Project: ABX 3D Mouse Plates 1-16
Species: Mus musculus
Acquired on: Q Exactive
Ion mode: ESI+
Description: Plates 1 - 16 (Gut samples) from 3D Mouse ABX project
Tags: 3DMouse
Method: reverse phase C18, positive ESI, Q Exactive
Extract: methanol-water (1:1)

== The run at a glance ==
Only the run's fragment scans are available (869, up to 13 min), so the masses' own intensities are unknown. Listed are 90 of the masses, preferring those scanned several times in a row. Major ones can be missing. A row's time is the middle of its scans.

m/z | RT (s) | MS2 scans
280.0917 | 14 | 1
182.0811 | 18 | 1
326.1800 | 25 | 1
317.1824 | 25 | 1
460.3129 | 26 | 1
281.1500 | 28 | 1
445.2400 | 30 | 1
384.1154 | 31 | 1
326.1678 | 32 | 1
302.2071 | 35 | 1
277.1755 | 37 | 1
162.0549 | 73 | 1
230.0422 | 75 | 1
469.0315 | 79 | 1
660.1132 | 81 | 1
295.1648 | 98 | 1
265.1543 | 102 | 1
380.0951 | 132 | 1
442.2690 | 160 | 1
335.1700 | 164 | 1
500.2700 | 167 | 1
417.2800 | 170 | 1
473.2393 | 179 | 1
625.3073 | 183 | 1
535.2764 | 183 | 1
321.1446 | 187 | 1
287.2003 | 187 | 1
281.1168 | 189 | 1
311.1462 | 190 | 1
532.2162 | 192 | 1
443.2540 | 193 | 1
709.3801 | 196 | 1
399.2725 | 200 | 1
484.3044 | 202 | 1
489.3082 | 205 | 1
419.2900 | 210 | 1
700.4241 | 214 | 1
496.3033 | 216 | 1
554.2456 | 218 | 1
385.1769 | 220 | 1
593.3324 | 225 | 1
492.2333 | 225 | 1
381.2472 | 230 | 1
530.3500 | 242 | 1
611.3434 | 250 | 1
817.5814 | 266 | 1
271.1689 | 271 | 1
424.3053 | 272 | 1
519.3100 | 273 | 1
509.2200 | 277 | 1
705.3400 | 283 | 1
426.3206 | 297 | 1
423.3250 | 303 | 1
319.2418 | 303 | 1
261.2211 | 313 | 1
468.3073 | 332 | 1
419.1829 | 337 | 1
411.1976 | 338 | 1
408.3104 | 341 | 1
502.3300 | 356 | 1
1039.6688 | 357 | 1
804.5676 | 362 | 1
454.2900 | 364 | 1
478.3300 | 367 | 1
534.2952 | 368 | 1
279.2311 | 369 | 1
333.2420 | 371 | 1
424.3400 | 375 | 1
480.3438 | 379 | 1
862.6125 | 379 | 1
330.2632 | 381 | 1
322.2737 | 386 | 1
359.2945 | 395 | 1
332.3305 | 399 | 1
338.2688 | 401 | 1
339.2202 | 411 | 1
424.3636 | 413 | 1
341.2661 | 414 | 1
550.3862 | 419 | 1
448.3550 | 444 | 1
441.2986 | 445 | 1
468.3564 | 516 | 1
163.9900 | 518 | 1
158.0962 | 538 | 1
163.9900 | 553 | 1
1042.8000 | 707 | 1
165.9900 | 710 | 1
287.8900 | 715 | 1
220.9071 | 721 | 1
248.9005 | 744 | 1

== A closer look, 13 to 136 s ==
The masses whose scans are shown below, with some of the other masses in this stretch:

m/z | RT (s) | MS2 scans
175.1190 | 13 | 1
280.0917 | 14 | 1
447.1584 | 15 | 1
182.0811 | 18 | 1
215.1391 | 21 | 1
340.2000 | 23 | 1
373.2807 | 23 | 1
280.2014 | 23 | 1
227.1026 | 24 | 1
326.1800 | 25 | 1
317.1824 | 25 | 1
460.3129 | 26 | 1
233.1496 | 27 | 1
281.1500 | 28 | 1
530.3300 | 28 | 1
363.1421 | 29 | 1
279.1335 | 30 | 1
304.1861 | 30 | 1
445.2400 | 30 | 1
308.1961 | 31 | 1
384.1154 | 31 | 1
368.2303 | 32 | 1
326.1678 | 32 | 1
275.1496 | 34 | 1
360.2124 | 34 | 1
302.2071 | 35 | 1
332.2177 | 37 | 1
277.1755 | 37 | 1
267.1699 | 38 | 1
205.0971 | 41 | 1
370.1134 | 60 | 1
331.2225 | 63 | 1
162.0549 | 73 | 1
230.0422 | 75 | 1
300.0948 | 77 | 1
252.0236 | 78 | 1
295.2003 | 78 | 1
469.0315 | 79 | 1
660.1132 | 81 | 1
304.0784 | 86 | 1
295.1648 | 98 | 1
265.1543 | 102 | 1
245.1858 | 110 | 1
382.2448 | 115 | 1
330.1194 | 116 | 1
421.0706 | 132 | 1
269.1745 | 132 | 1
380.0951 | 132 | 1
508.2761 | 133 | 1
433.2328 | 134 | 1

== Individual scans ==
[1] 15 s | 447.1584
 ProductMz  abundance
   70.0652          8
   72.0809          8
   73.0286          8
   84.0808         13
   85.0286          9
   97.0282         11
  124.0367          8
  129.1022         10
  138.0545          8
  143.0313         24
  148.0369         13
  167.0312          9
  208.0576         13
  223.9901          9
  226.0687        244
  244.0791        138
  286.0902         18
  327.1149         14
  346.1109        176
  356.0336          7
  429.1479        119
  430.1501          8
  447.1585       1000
C16H28N2NaO11+; most likely C16H28N2O11 as [M+Na]+. No structure assigned. Class: Organooxygen compounds.
Structure candidates for C16H28N2O11 [M+Na]+, most likely first:
  NAGOS-2, CC(=O)NC1C(O)OC(CO)C(OC2OC(CO)C(O)C(O)C2NC(C)=O)C1O (0.48)
  CC(=O)NC1C(O)OC(COC2OC(CO)C(O)C(O)C2NC(C)=O)C(O)C1O (0.10)
  GlcpNAc-(1->3)-GalpNAc, CC(=O)NC1C(OC2C(O)C(CO)OC(O)C2NC(C)=O)OC(CO)C(O)C1O (0.06)
  N-Acetylgalactosaminyl-1-4-N-acetylglucosamine, CC(=O)NC(C=O)C(O)C(OC1OC(CO)C(O)C(O)C1NC(C)=O)C(O)CO (0.06)
  CC(=O)NC1C(O)OC(CO)C(OC2C(CO)OC(O)C(NC(C)=O)C2O)C1O (0.05)
  none of these (0.25)
Annotated peaks:
  84.0808 C5H10N+
  97.0282 C5H5O2+
  143.0313 C4H8NaO4+
  148.0369 C6H7NNaO2+
  208.0576 C8H11NNaO4+
  226.0687 C8H13NNaO5+
  244.0791 C8H15NNaO6+
  286.0902 C10H17NNaO7+ (loss of C6H11NO4)
  346.1109 C12H21NNaO9+ (loss of C4H7NO2)
  429.1479 C16H26N2NaO10+ (loss of H2O)
  447.1585 C16H28N2NaO11+ (precursor)

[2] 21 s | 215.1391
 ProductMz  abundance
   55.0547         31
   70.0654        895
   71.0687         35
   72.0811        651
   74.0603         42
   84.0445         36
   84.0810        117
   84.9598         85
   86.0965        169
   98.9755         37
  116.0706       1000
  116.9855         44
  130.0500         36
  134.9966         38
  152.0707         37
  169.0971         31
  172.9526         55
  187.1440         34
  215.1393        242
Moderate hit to Valylproline, CC(C)C(N)C(=O)N1CCCC1C(=O)O; C10H18N2O3 as [M+H]+. The formula is firmer than the structure. Belongs to Organic acids and derivatives > Carboxylic acids and derivatives.
Annotated peaks:
  55.0547 C4H7+ (loss of C6H12N2O3)
  70.0654 C4H8N+ (loss of C6H11NO3)
  72.0811 C4H10N+ (loss of C6H9NO3)
  74.0603 C3H8NO+ (loss of C7H11NO2)
  84.0445 C4H6NO+ (loss of C6H13NO2)
  84.0810 C5H10N+ (loss of C5H9NO3)
  86.0965 C5H12N+ (loss of C5H7NO3)
  116.0706 C5H10NO2+ (loss of C5H9NO)
  152.0707 C8H10NO2+
  215.1393 C10H19N2O3+ (precursor)

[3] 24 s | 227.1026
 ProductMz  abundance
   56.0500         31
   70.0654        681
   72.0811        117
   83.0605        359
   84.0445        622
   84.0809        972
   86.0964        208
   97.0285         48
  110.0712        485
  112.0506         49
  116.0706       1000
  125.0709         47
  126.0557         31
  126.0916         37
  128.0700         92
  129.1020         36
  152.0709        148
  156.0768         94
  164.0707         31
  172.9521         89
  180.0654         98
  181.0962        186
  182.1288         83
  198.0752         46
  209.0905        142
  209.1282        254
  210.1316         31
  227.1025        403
C10H15N2O4+; most likely C10H14N2O4 as [M+H]+. No structure assigned. Class: Carboxylic acids and derivatives.
Annotated peaks:
  70.0654 C4H8N+ (loss of C6H7NO4)
  72.0811 C4H10N+ (loss of C6H5NO4)
  83.0605 C4H7N2+ (loss of C6H8O4)
  84.0445 C4H6NO+ (loss of C6H9NO3)
  84.0809 C5H10N+ (loss of C5H5NO4)
  86.0964 C5H12N+ (loss of C5H3NO4)
  97.0285 C5H5O2+ (loss of C5H10N2O2)
  116.0706 C5H10NO2+ (loss of C5H5NO2)
  125.0709 C6H9N2O+ (loss of C4H6O3)
  128.0700 C6H10NO2+ (loss of C4H5NO2)
  152.0709 C8H10NO2+ (loss of C2H5NO2)
  180.0654 C9H10NO3+ (loss of CH5NO)
  181.0962 C9H13N2O2+ (loss of CH2O2)
  198.0752 C9H12NO4+ (loss of CH3N)
  227.1025 C10H15N2O4+ (precursor)

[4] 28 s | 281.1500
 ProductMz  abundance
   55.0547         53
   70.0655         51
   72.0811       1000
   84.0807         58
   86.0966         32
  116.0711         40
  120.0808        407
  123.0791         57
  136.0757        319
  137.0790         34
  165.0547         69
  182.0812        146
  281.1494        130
C14H20N2O4, [M+H]+: Val-Tyr or an isomer (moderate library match). CC(C)C(N)C(=O)NC(Cc1ccc(O)cc1)C(=O)O. Compound class: Carboxylic acids and derivatives.
Annotated peaks:
  55.0547 C4H7+
  72.0811 C4H10N+
  136.0757 C8H10NO+ (loss of C6H11NO3)
  165.0547 C9H9O3+ (loss of C5H12N2O)
  182.0812 C9H12NO3+ (loss of C5H9NO)
  281.1494 C14H21N2O4+ (precursor)

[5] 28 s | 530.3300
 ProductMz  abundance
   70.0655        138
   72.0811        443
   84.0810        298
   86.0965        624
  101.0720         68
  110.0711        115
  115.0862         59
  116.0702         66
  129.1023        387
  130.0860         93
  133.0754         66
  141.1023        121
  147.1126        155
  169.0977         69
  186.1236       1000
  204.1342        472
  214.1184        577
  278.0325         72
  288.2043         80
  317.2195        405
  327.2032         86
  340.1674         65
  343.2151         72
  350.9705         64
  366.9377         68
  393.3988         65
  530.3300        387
C23H44N7O7+; most likely C23H43N7O7 as [M+H]+. No structure assigned. Class: Polypeptides.
Annotated peaks:
  70.0655 C4H8N+
  72.0811 C4H10N+
  84.0810 C5H10N+
  86.0965 C5H12N+
  110.0711 C5H8N3+
  115.0862 C5H11N2O+
  116.0702 C5H10NO2+
  129.1023 C6H13N2O+
  130.0860 C6H12NO2+
  133.0754 C8H9N2+
  141.1023 C7H13N2O+
  147.1126 C6H15N2O2+
  169.0977 C8H13N2O2+
  186.1236 C8H16N3O2+
  204.1342 C8H18N3O3+
  214.1184 C9H16N3O3+
  327.2032 C15H27N4O4+
  530.3300 C23H44N7O7+ (precursor)

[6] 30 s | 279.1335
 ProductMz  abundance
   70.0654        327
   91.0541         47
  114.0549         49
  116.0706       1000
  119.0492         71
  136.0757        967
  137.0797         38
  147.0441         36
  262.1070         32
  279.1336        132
tyrosyl-proline, C14H18N2O4, [M+H]+, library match (level 2). SMILES NC(Cc1ccc(O)cc1)C(=O)N1CCCC1C(=O)O. Belongs to Organic acids and derivatives > Carboxylic acids and derivatives.
Annotated peaks:
  70.0654 C4H8N+ pyrrolinium (proline/pyrrolidine immonium)
  91.0541 C7H7+ benzyl/tropylium
  114.0549 C5H8NO2+ (piece *N1CCCC1C(=O)O)
  116.0706 C5H10NO2+ (piece *N1CCCC1C(=O)O)
  119.0492 C8H7O+ (loss of C6H12N2O3)
  136.0757 C8H10NO+ tyrosine immonium
  147.0441 C9H7O2+ (loss of C5H12N2O2)
  262.1070 C14H16NO4+ (loss of NH3)
  279.1336 C14H19N2O4+ (precursor)

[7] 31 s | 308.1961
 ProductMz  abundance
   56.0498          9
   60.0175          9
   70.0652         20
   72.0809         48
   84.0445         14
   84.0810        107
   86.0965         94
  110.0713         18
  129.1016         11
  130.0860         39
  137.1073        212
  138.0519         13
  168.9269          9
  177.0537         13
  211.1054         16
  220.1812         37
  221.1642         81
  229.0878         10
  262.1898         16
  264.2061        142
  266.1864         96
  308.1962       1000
Ion formula C16H26N3O3+; adduct and structure open.
Annotated peaks:
  56.0498 C3H6N+
  70.0652 C4H8N+
  72.0809 C4H10N+
  84.0445 C4H6NO+
  84.0810 C5H10N+
  86.0965 C5H12N+
  110.0713 C5H8N3+ (loss of C11H18O3)
  129.1016 C6H13N2O+ (loss of C10H13NO2)
  130.0860 C6H12NO2+ (loss of C10H14N2O)
  137.1073 C8H13N2+ (loss of C8H13NO3)
  220.1812 C13H22N3+ (loss of C3H4O3)
  221.1642 C13H21N2O+ (loss of C3H5NO2)
  264.2061 C15H26N3O+ (loss of CO2)
  266.1864 C14H24N3O2+ (loss of C2H2O)
  308.1962 C16H26N3O3+ (precursor)

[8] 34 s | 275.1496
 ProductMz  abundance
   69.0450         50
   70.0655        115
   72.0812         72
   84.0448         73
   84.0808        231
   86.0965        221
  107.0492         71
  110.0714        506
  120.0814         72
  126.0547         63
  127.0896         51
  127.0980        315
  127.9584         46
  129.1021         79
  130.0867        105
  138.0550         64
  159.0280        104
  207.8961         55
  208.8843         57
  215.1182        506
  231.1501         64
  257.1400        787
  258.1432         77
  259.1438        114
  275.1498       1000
Ion formula C14H19N4O2+; adduct and structure open.
Annotated peaks:
  69.0450 C3H5N2+
  70.0655 C4H8N+
  72.0812 C4H10N+
  84.0448 C4H6NO+ (loss of C10H13N3O)
  84.0808 C5H10N+ (loss of C9H9N3O2)
  86.0965 C5H12N+ (loss of C9H7N3O2)
  107.0492 C7H7O+ (loss of C7H12N4O)
  110.0714 C5H8N3+ (loss of C9H11NO2)
  120.0814 C8H10N+ (loss of C6H9N3O2)
  126.0547 C6H8NO2+ (loss of C8H11N3)
  127.0980 C5H11N4+ (loss of C9H8O2)
  130.0867 C6H12NO2+ (loss of C8H7N3)
  138.0550 C7H8NO2+ (loss of C7H11N3)
  215.1182 C13H15N2O+ (loss of CH4N2O)
  257.1400 C14H17N4O+ (loss of H2O)
  275.1498 C14H19N4O2+ (precursor)

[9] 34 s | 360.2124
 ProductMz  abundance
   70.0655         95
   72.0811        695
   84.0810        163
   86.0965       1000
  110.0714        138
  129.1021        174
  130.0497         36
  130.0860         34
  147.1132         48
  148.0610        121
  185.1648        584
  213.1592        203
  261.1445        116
C16H30N3O6+; most likely C16H29N3O6 as [M+H]+. No structure assigned. Class: Polypeptides.
Structure candidates for C16H29N3O6 [M+H]+, most likely first:
  Ile-Val-Glu, CCC(C)C(N)C(=O)NC(C(=O)NC(CCC(=O)O)C(=O)O)C(C)C (0.48)
  Leu-Val-Glu, CC(C)CC(N)C(=O)NC(C(=O)NC(CCC(=O)O)C(=O)O)C(C)C (0.06)
  Val-Ile-Glu, CCC(C)C(NC(=O)C(N)C(C)C)C(=O)NC(CCC(=O)O)C(=O)O (0.04)
  none of these (0.42)
Annotated peaks:
  70.0655 C4H8N+
  72.0811 C4H10N+
  84.0810 C5H10N+
  86.0965 C5H12N+
  110.0714 C5H8N3+
  129.1021 C6H13N2O+
  147.1132 C6H15N2O2+
  148.0610 C5H10NO4+
  185.1648 C10H21N2O+ (loss of C6H9NO5)
  213.1592 C11H21N2O2+ (loss of C5H9NO4)
  261.1445 C11H21N2O5+ (loss of C5H9NO)

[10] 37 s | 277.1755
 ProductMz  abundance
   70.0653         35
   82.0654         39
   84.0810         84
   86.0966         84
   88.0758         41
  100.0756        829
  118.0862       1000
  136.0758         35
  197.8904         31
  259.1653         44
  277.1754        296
C12H25N2O5+; most likely C12H24N2O5 as [M+H]+. No structure assigned. Class: Carboxylic acids and derivatives.
Annotated peaks:
  84.0810 C5H10N+ (loss of C7H15NO5)
  86.0966 C5H12N+ (loss of C7H13NO5)
  88.0758 C4H10NO+ (loss of C8H15NO4)
  100.0756 C5H10NO+ (loss of C7H15NO4)
  118.0862 C5H12NO2+ (loss of C7H13NO3)
  259.1653 C12H23N2O4+ (loss of H2O)
  277.1754 C12H25N2O5+ (precursor)

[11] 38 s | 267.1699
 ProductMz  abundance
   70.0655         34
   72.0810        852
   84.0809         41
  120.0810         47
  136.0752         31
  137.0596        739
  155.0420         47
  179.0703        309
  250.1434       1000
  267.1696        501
C14H23N2O3+; most likely C14H22N2O3 as [M+H]+. No structure assigned. Class: Phenols.
Structure candidates for C14H22N2O3 [M+H]+, most likely first:
  COc1cc(CCC(=O)NCCCCN)ccc1O (0.53)
  none of these (0.47)
Annotated peaks:
  72.0810 C4H10N+ (loss of C10H13NO3)
  84.0809 C5H10N+ (loss of C9H13NO3)
  120.0810 C8H10N+ (loss of C6H13NO3)
  137.0596 C8H9O2+ (loss of C6H14N2O)
  179.0703 C10H11O3+ (loss of C4H12N2)
  250.1434 C14H20NO3+ (loss of NH3)
  267.1696 C14H23N2O3+ (precursor)

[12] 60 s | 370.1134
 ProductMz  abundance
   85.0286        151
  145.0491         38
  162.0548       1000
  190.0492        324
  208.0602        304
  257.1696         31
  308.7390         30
C16H20NO9+; most likely C16H19NO9 as [M+H]+. No structure assigned.
Structure candidates for C16H19NO9 [M+H]+, most likely first:
  7-hydroxy-2-oxindole-3-acetic acid beta-glucoside, O=C(O)CC1C(=O)Nc2c(OC3OC(CO)C(O)C(O)C3O)cccc21 (0.15)
  none of these (0.85)
Annotated peaks:
  85.0286 C4H5O2+
  162.0548 C9H8NO2+
  190.0492 C10H8NO3+ (loss of C6H12O6)
  208.0602 C10H10NO4+ (loss of C6H10O5)

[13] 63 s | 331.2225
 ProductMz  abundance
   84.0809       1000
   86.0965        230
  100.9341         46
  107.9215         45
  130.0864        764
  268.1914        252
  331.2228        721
C16H31N2O5+; most likely C16H30N2O5 as [M+H]+. No structure assigned. Class: Carboxylic acids and derivatives.
Structure candidates for C16H30N2O5 [M+H]+, most likely first:
  NC(CCCCNC(=O)CCCCCCCCC(=O)O)C(=O)O (in silico) (0.12)
  NCCCCC(NC(=O)CCCCCCCCC(=O)O)C(=O)O (in silico) (0.07)
  none of these (0.81)
Annotated peaks:
  84.0809 C5H10N+
  86.0965 C5H12N+
  130.0864 C6H12NO2+
  268.1914 C15H26NO3+ (loss of CH5NO2)
  331.2228 C16H31N2O5+ (precursor)

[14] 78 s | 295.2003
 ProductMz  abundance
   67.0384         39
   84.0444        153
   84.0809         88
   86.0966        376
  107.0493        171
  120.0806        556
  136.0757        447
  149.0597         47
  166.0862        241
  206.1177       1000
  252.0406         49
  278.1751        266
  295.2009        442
Level 4: C16H26N2O3 | [M+H]+.
Annotated peaks:
  84.0444 C4H6NO+
  84.0809 C5H10N+
  86.0966 C5H12N+
  107.0493 C7H7O+ (loss of C9H20N2O2)
  120.0806 C8H10N+ (loss of C8H17NO3)
  136.0757 C8H10NO+ (loss of C8H17NO2)
  149.0597 C9H9O2+ (loss of C7H18N2O)
  166.0862 C9H12NO2+ (loss of C7H15NO)
  206.1177 C12H16NO2+ (loss of C4H11NO)
  278.1751 C16H24NO3+ (loss of NH3)
  295.2009 C16H27N2O3+ (precursor)

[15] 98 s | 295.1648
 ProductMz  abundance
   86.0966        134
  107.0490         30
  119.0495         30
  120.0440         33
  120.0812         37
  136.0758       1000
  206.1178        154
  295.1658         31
[M+H]+ of C15H22N2O4. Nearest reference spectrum H-Tyr-Ile-OH, CCC(C)C(NC(=O)C(N)Cc1ccc(O)cc1)C(=O)O; the fit is partial, so an isomer is as likely. Alternative with the same formula: H-Tyr-Leu-OH (CC(C)CC(NC(=O)C(N)Cc1ccc(O)cc1)C(=O)O). Class: Organic acids and derivatives > Carboxylic acids and derivatives.
Annotated peaks:
  86.0966 C5H12N+
  119.0495 C8H7O+ (loss of C7H16N2O3)
  120.0440 C7H6NO+ (loss of C8H17NO3)
  136.0758 C8H10NO+ (loss of C7H13NO3)
  295.1658 C15H23N2O4+ (precursor)

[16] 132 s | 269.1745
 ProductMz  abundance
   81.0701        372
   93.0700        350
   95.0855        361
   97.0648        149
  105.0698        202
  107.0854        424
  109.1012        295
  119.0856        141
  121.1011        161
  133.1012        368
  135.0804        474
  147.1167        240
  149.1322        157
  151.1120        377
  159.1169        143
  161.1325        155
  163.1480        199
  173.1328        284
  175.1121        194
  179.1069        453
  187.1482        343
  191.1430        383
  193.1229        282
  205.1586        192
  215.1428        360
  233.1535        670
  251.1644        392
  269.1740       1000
Formula only (level 4): ion C15H25O4+; adduct uncertain.
Annotated peaks:
  81.0701 C6H9+ (loss of C9H16O4)
  93.0700 C7H9+ (loss of C8H16O4)
  95.0855 C7H11+ (loss of C8H14O4)
  97.0648 C6H9O+ (loss of C9H16O3)
  105.0698 C8H9+ (loss of C7H16O4)
  107.0854 C8H11+ (loss of C7H14O4)
  109.1012 C8H13+ (loss of C7H12O4)
  119.0856 C9H11+ (loss of C6H14O4)
  121.1011 C9H13+ (loss of C6H12O4)
  133.1012 C10H13+ (loss of C5H12O4)
  135.0804 C9H11O+ (loss of C6H14O3)
  147.1167 C11H15+ (loss of C4H10O4)
  149.1322 C11H17+ (loss of C4H8O4)
  151.1120 C10H15O+ (loss of C5H10O3)
  159.1169 C12H15+
  161.1325 C12H17+ (loss of C3H8O4)
  163.1480 C12H19+ (loss of C3H6O4)
  173.1328 C13H17+
  175.1121 C12H15O+
  179.1069 C11H15O2+ (loss of C4H10O2)
  187.1482 C14H19+
  191.1430 C13H19O+ (loss of C2H6O3)
  193.1229 C12H17O2+ (loss of C3H8O2)
  205.1586 C14H21O+ (loss of CH2O2 + H2O)
  215.1428 C15H19O+ (loss of 3 H2O)
  233.1535 C15H21O2+ (loss of 2 H2O)
  251.1644 C15H23O3+ (loss of H2O)
  269.1740 C15H25O4+ (precursor)

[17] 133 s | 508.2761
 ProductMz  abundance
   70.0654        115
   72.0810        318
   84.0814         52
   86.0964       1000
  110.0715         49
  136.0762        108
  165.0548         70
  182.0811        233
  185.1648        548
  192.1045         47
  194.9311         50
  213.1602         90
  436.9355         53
C24H38N5O7+; most likely C24H37N5O7 as [M+H]+. No structure assigned. Class: Polypeptides.
Structure candidates for C24H37N5O7 [M+H]+, most likely first:
  CCC(C)C(N)C(=O)NC(C(=O)NCC(=O)NCC(=O)NC(Cc1ccc(O)cc1)C(=O)O)C(C)C (in silico) (0.20)
  none of these (0.80)
Annotated peaks:
  70.0654 C4H8N+
  72.0810 C4H10N+
  84.0814 C5H10N+
  86.0964 C5H12N+
  110.0715 C5H8N3+
  136.0762 C8H10NO+
  165.0548 C9H9O3+
  182.0811 C9H12NO3+
  185.1648 C10H21N2O+
  213.1602 C11H21N2O2+

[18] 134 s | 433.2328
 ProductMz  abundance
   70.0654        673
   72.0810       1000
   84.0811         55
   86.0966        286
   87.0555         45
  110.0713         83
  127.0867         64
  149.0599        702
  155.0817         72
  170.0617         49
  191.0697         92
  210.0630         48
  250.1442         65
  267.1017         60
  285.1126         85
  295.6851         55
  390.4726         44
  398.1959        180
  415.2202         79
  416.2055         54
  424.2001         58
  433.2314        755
Ion formula C23H33N2O6+; adduct and structure open.
Annotated peaks:
  70.0654 C4H8N+
  72.0810 C4H10N+
  84.0811 C5H10N+
  86.0966 C5H12N+
  87.0555 C3H7N2O+
  127.0867 C6H11N2O+
  149.0599 C9H9O2+
  155.0817 C7H11N2O2+
  191.0697 C11H11O3+
  250.1442 C14H20NO3+ (loss of C9H13NO3)
  285.1126 C17H17O4+ (loss of C6H16N2O2)
  398.1959 C23H28NO5+ (loss of H2O + NH3)
  416.2055 C23H30NO6+ (loss of NH3)
  433.2314 C23H33N2O6+ (precursor)

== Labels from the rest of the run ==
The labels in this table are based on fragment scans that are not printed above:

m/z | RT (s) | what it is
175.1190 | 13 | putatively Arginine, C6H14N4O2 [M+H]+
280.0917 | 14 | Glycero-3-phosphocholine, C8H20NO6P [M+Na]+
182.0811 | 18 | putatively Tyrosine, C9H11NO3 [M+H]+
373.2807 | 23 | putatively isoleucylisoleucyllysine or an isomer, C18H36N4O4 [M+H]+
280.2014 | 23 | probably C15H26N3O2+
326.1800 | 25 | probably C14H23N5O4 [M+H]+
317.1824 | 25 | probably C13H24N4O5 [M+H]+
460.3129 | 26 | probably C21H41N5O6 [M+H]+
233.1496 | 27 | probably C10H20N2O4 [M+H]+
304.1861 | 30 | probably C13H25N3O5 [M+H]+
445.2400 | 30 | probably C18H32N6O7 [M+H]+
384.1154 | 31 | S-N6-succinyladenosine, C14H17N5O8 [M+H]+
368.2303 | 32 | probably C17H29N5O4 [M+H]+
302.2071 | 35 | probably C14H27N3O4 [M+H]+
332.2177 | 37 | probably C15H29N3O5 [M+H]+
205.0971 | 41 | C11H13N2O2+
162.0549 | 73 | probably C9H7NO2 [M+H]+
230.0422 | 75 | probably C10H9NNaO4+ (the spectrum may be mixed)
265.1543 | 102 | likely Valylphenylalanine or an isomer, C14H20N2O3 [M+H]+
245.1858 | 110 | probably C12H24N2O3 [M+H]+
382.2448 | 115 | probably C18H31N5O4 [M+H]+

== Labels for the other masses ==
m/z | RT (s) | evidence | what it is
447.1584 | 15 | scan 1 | probably C16H28N2O11 [M+Na]+
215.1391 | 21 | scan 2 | tentatively Valylproline or an isomer, C10H18N2O3 [M+H]+
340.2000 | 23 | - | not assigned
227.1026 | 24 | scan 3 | probably C10H14N2O4 [M+H]+
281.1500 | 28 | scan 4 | tentatively Val-Tyr or an isomer, C14H20N2O4 [M+H]+
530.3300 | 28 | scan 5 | probably C23H43N7O7 [M+H]+
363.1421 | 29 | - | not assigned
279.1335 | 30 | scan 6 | putatively tyrosyl-proline, C14H18N2O4 [M+H]+
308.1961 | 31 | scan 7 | C16H26N3O3+
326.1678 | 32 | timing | probably [M+Na]+ of the molecule that gives 304.1861 (C13H25N3O5)
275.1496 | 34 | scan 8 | C14H19N4O2+
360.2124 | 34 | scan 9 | probably C16H29N3O6 [M+H]+
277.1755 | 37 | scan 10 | probably C12H24N2O5 [M+H]+
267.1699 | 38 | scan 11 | probably C14H22N2O3 [M+H]+
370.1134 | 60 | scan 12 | probably C16H19NO9 [M+H]+
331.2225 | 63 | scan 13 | probably C16H30N2O5 [M+H]+
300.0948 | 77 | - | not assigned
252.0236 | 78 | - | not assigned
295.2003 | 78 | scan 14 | probably C16H26N2O3 [M+H]+
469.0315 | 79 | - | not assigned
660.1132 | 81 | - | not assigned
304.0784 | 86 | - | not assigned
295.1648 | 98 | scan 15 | tentatively H-Tyr-Ile-OH or an isomer, C15H22N2O4 [M+H]+
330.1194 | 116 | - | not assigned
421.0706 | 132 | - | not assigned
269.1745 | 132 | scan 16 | C15H25O4+
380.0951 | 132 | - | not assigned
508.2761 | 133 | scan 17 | probably C24H37N5O7 [M+H]+
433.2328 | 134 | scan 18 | C23H33N2O6+

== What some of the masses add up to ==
- At 30 s, 2 masses probably come from one molecule, C13H25N3O5: 304.1861 [M+H]+ and 326.1678 [M+Na]+.